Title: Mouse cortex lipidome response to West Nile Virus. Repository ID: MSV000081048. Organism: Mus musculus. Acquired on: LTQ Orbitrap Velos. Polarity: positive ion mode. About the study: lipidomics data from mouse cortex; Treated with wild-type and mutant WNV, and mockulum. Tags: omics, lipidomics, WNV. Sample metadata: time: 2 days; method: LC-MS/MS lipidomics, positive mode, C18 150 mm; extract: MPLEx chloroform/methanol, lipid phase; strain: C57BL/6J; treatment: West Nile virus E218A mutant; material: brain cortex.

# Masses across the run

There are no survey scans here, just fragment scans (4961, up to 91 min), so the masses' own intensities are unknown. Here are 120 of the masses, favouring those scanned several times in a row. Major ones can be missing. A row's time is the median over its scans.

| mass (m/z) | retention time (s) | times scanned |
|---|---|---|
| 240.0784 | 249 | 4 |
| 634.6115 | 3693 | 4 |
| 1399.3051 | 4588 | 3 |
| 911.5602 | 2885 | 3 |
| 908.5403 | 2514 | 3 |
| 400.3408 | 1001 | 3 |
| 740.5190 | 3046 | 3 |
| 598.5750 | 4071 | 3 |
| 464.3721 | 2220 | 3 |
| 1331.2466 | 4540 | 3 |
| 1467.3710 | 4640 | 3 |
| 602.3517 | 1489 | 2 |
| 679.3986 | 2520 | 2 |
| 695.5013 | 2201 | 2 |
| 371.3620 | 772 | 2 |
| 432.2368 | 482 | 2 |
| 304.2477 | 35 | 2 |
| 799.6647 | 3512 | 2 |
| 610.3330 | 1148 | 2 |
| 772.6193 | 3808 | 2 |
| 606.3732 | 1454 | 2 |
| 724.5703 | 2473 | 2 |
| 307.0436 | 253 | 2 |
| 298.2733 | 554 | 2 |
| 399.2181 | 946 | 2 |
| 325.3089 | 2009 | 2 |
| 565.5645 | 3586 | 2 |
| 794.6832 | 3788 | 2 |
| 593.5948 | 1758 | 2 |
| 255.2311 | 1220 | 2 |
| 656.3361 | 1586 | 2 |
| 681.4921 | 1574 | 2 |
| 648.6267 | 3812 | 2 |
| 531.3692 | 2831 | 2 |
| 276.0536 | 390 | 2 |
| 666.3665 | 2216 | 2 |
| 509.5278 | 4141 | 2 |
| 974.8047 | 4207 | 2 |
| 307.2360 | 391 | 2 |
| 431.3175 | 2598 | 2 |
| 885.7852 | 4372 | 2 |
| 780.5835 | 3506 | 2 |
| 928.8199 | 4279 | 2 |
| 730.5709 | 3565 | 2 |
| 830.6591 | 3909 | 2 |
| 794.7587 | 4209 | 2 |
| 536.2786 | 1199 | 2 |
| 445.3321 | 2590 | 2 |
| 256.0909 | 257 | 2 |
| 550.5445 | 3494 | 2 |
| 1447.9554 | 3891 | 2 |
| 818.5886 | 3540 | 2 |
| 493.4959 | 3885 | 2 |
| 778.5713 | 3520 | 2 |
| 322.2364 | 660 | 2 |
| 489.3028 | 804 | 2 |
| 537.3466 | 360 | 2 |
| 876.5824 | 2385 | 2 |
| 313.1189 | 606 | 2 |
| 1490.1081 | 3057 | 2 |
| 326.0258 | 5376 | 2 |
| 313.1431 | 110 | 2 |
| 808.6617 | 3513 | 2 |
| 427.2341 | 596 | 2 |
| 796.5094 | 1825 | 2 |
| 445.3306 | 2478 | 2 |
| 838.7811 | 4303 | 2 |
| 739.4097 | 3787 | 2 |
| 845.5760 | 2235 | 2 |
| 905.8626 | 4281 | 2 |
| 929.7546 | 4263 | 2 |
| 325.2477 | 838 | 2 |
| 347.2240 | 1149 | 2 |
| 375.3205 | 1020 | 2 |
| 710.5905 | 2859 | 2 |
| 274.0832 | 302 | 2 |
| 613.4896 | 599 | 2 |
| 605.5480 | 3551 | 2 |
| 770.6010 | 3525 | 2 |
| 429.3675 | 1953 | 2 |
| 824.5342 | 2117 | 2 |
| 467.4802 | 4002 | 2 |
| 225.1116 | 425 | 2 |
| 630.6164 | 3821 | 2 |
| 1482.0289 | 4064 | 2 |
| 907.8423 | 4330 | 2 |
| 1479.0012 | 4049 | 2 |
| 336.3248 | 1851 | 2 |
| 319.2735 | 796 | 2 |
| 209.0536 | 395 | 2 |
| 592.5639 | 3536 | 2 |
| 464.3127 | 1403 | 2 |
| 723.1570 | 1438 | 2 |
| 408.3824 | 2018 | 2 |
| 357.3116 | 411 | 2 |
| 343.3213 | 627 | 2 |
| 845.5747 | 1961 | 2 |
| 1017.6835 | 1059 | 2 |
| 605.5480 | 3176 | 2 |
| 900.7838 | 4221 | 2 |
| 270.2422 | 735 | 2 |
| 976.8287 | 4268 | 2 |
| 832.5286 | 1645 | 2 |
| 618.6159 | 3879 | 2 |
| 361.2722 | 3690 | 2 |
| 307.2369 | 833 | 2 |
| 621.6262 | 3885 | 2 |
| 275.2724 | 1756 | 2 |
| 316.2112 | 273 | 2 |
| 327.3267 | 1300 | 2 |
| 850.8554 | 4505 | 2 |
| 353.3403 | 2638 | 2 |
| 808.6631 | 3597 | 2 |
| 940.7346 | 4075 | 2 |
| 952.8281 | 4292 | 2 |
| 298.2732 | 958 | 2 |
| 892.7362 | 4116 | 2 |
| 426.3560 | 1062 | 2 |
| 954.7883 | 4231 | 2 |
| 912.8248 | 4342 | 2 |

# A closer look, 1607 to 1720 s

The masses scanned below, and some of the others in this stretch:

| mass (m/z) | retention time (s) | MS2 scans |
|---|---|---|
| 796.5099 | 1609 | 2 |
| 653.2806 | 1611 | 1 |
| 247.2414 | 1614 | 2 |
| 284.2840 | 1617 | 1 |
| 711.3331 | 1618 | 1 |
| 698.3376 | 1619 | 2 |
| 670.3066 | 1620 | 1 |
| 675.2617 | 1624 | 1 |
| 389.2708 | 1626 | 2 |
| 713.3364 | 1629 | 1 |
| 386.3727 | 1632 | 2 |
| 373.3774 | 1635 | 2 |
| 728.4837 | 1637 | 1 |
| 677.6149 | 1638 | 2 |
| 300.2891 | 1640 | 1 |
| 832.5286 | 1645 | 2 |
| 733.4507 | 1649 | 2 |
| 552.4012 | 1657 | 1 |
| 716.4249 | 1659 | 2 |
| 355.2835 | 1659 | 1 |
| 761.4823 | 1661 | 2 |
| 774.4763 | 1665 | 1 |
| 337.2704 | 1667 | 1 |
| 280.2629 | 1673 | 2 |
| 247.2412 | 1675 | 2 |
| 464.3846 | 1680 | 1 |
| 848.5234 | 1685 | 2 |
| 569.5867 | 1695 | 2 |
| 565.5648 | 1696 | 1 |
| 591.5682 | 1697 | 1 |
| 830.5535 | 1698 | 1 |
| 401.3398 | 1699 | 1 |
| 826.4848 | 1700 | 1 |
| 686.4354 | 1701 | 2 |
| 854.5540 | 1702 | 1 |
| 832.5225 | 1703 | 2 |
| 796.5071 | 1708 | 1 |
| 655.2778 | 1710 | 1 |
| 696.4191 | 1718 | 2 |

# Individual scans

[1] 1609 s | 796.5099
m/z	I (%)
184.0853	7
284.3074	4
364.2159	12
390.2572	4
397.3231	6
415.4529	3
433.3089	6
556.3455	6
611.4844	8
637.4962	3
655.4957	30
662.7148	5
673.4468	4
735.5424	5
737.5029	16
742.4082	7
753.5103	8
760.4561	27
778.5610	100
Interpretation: Ion formula C43H75NO10P+; adduct and structure open. A better scan would help confirm this. Much of the strong signal is not assigned to this ion.

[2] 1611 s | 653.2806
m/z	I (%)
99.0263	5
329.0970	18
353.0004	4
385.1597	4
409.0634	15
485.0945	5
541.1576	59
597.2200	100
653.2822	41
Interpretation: Precursor loses C4H8 to 597.2200. Candidate ion formulas, none certain: C29H49O14S+ 0.33; C36H42N2NaO8+ 0.20. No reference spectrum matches.

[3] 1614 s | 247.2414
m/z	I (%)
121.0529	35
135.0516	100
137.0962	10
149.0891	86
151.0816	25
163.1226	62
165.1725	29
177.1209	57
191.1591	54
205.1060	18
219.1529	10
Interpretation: Ion formula C18H31+; adduct and structure open. A better scan would help confirm this. Much of the strong signal is not assigned to this ion.

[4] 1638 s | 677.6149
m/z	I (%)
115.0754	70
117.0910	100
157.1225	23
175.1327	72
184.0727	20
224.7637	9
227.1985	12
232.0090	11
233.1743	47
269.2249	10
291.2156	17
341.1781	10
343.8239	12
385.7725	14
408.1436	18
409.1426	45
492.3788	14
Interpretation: By mass alone: 157.1225 C9H17O2+, 117.0910 C6H13O2+, 115.0754 C6H11O2+. Candidate ion formulas, none certain: C42H81N2O4+ 0.08. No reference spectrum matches.

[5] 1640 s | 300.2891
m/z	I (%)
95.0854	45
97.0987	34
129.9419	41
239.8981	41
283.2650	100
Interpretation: Ion formula C18H38NO2+; adduct and structure open.

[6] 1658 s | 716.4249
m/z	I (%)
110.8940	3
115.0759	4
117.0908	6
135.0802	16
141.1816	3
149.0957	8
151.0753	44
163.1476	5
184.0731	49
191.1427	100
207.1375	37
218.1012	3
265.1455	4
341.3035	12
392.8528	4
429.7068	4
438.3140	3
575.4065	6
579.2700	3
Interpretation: Candidate ion formulas, none certain: C40H63NO8P+ 0.08. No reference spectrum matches.

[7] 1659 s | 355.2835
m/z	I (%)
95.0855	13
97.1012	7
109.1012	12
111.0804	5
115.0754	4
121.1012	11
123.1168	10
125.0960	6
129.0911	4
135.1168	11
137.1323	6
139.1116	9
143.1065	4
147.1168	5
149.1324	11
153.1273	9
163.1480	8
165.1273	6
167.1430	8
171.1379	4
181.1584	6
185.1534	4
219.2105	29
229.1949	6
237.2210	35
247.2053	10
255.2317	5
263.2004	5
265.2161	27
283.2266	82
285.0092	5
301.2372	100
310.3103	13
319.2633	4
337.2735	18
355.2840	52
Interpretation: Ion formula C21H39O4+; adduct and structure open.
Peak assignments:
- 355.2840 C21H39O4+ precursor
- 337.2735 C21H37O3+ (H2O lost)
- 301.2372 C17H33O4+ (C4H6 lost)
- 283.2266 C17H31O3+ (C4H8O lost)
- 265.2161 C17H29O2+ (C4H10O2 lost)
- 255.2317 C16H31O2+
- 237.2210 C16H29O+
- 219.2105 C16H27+
- 181.1584 C12H21O+
- 171.1379 C10H19O2+
- 167.1430 C11H19O+
- 165.1273 C11H17O+
- 163.1480 C12H19+
- 153.1273 C10H17O+
- 149.1324 C11H17+
- 147.1168 C11H15+
- 139.1116 C9H15O+
- 137.1323 C10H17+
- 135.1168 C10H15+
- 129.0911 C7H13O2+
- 125.0960 C8H13O+
- 123.1168 C9H15+
- 121.1012 C9H13+
- 111.0804 C7H11O+
- 109.1012 C8H13+
- 97.1012 C7H13+
- 95.0855 C7H11+
Candidates for C21H38O4 [M+H]+, with the chance of each:
- 1,6-dioxacyclotricosane-7,23-dione, O=C1CCCCCCCCCCCCCCCC(=O)OCCCCO1, p=0.25
- none of these, p=0.75

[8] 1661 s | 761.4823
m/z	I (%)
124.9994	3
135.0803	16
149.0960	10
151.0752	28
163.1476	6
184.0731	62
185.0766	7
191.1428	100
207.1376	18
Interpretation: By mass alone: 163.1476 C12H19+, 149.0960 C10H13O+. No confident formula. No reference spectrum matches.

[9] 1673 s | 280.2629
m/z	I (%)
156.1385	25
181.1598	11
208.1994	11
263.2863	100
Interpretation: Best ion formula, uncertain: C18H34NO+. Much of the strong signal is not assigned to this ion.

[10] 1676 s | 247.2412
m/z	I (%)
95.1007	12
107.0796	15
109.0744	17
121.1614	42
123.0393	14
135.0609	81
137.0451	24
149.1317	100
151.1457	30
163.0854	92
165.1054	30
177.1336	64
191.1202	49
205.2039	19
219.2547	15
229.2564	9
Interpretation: Best ion formula, uncertain: C18H31+. Much of the strong signal is not assigned to this ion.

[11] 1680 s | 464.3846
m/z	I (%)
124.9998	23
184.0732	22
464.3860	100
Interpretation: Ion formula C25H55NO4P+; adduct and structure open.
Peak assignments:
- 464.3860 C25H55NO4P+ precursor
- 184.0732 C5H15NO4P+
- 124.9998 C2H6O4P+

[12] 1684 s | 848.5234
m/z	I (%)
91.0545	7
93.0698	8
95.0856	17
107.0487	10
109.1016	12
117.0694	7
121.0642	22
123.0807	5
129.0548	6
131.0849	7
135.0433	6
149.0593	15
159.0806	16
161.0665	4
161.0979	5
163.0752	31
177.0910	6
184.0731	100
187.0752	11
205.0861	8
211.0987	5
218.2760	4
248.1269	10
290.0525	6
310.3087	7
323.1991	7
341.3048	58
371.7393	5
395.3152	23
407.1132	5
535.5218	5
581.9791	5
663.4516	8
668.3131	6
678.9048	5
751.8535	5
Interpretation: By mass alone: 131.0849 C10H11+, 129.0548 C6H9O3+, 123.0807 C8H11O+, 117.0694 C9H9+, 109.1016 C8H13+, 95.0856 C7H11+, 93.0698 C7H9+, 91.0545 C7H7+. No confident formula. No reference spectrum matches.

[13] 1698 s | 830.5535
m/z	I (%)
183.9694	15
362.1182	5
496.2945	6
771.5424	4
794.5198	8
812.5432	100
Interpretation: Best ion formula, uncertain: C44H81NO11P+. A better scan would help confirm this.
Peak assignments:
- 812.5432 C44H79NO10P+ (H2O lost)

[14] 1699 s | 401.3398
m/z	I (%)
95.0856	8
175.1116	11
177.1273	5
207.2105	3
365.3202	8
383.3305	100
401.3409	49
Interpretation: Ion formula C27H45O2+; adduct and structure open. Class: Steroids and steroid derivatives.
Peak assignments:
- 401.3409 C27H45O2+ precursor
- 383.3305 C27H43O+ (H2O lost)
- 365.3202 C27H41+ (2 H2O lost)
- 177.1273 C12H17O+
- 175.1116 C12H15O+
- 95.0856 C7H11+

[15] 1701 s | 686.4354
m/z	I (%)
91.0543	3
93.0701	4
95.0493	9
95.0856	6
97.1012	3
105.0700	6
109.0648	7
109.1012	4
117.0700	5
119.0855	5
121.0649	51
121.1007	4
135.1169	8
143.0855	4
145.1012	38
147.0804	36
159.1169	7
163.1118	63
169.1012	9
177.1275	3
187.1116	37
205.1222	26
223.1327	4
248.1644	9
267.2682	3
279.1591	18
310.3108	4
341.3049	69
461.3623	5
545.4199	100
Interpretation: Precursor loses C2H8NO4P to 545.4199. By mass alone: 169.1012 C13H13+, 163.1118 C11H15O+, 159.1169 C12H15+, 145.1012 C11H13+, 135.1169 C10H15+, 121.0649 C8H9O+, 119.0855 C9H11+, 109.0648 C7H9O+, 105.0700 C8H9+, 95.0856 C7H11+, 95.0493 C6H7O+. Candidate ion formulas, none certain: C36H65NO9P+ 0.35. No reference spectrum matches.

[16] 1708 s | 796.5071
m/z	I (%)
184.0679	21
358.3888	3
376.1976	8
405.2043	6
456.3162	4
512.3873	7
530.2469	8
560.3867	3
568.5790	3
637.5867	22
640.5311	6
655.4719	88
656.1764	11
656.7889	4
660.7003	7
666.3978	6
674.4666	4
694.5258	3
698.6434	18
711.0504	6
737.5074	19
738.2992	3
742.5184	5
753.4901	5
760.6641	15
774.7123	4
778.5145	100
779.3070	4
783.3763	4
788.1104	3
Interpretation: Best ion formula, uncertain: C43H75NO10P+. A better scan would help confirm this.

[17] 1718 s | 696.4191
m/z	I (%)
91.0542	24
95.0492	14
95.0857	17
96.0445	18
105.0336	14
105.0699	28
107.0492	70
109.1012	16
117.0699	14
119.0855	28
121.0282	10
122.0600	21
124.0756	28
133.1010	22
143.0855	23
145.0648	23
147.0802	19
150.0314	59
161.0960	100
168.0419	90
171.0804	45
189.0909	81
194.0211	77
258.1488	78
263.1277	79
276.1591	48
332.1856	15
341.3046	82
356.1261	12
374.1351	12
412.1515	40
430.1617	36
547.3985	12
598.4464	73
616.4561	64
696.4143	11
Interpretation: Precursor loses HPO3 to 616.4561, H3PO4 to 598.4464. By mass alone: 143.0855 C11H11+, 133.1010 C10H13+, 124.0756 C7H10NO+, 122.0600 C7H8NO+, 119.0855 C9H11+, 117.0699 C9H9+, 109.1012 C8H13+, 107.0492 C7H7O+, 105.0699 C8H9+, 96.0445 C5H6NO+, 95.0857 C7H11+, 95.0492 C6H7O+, 91.0542 C7H7+. Possible markers: 91.0542 (benzyl or tropylium). Candidate ion formulas, none certain: C37H63NO9P+ 0.19. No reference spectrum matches.

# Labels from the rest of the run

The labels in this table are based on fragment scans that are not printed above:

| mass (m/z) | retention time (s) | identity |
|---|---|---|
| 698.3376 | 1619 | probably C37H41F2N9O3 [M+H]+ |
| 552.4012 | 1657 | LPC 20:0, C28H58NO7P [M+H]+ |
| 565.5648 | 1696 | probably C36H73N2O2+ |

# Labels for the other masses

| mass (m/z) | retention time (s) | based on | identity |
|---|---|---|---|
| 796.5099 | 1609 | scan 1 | probably C43H75NO10P+ (the spectrum may be mixed) |
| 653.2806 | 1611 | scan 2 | no label |
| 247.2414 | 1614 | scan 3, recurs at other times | probably C18H31+ (the spectrum may be mixed) (perhaps background, or a peak's tail) |
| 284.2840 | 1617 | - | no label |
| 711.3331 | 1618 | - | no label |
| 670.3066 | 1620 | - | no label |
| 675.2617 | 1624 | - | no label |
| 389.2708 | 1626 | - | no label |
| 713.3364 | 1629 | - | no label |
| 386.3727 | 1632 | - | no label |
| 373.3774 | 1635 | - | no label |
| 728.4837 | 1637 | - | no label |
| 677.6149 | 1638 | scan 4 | no label |
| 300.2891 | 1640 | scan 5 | probably C18H38NO2+ |
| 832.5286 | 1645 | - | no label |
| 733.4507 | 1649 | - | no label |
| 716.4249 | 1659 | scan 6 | no label |
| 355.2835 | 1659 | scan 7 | C21H39O4+ |
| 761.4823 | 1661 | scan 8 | no label |
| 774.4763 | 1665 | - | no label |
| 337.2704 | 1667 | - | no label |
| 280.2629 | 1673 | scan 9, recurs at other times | tentatively C18H34NO+ (the spectrum may be mixed) (perhaps background, or a peak's tail) |
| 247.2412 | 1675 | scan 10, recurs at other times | tentatively C18H31+ (the spectrum may be mixed) (perhaps background, or a peak's tail) |
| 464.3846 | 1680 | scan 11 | C25H55NO4P+ |
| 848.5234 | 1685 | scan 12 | no label |
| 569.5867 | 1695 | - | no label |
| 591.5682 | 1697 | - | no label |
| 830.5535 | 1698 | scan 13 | tentatively C44H81NO11P+ |
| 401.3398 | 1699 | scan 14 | C27H45O2+ |
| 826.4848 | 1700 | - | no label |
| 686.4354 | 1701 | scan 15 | no label |
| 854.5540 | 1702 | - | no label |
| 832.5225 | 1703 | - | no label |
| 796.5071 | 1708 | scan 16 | tentatively C43H75NO10P+ |
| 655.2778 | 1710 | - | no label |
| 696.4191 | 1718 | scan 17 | no label |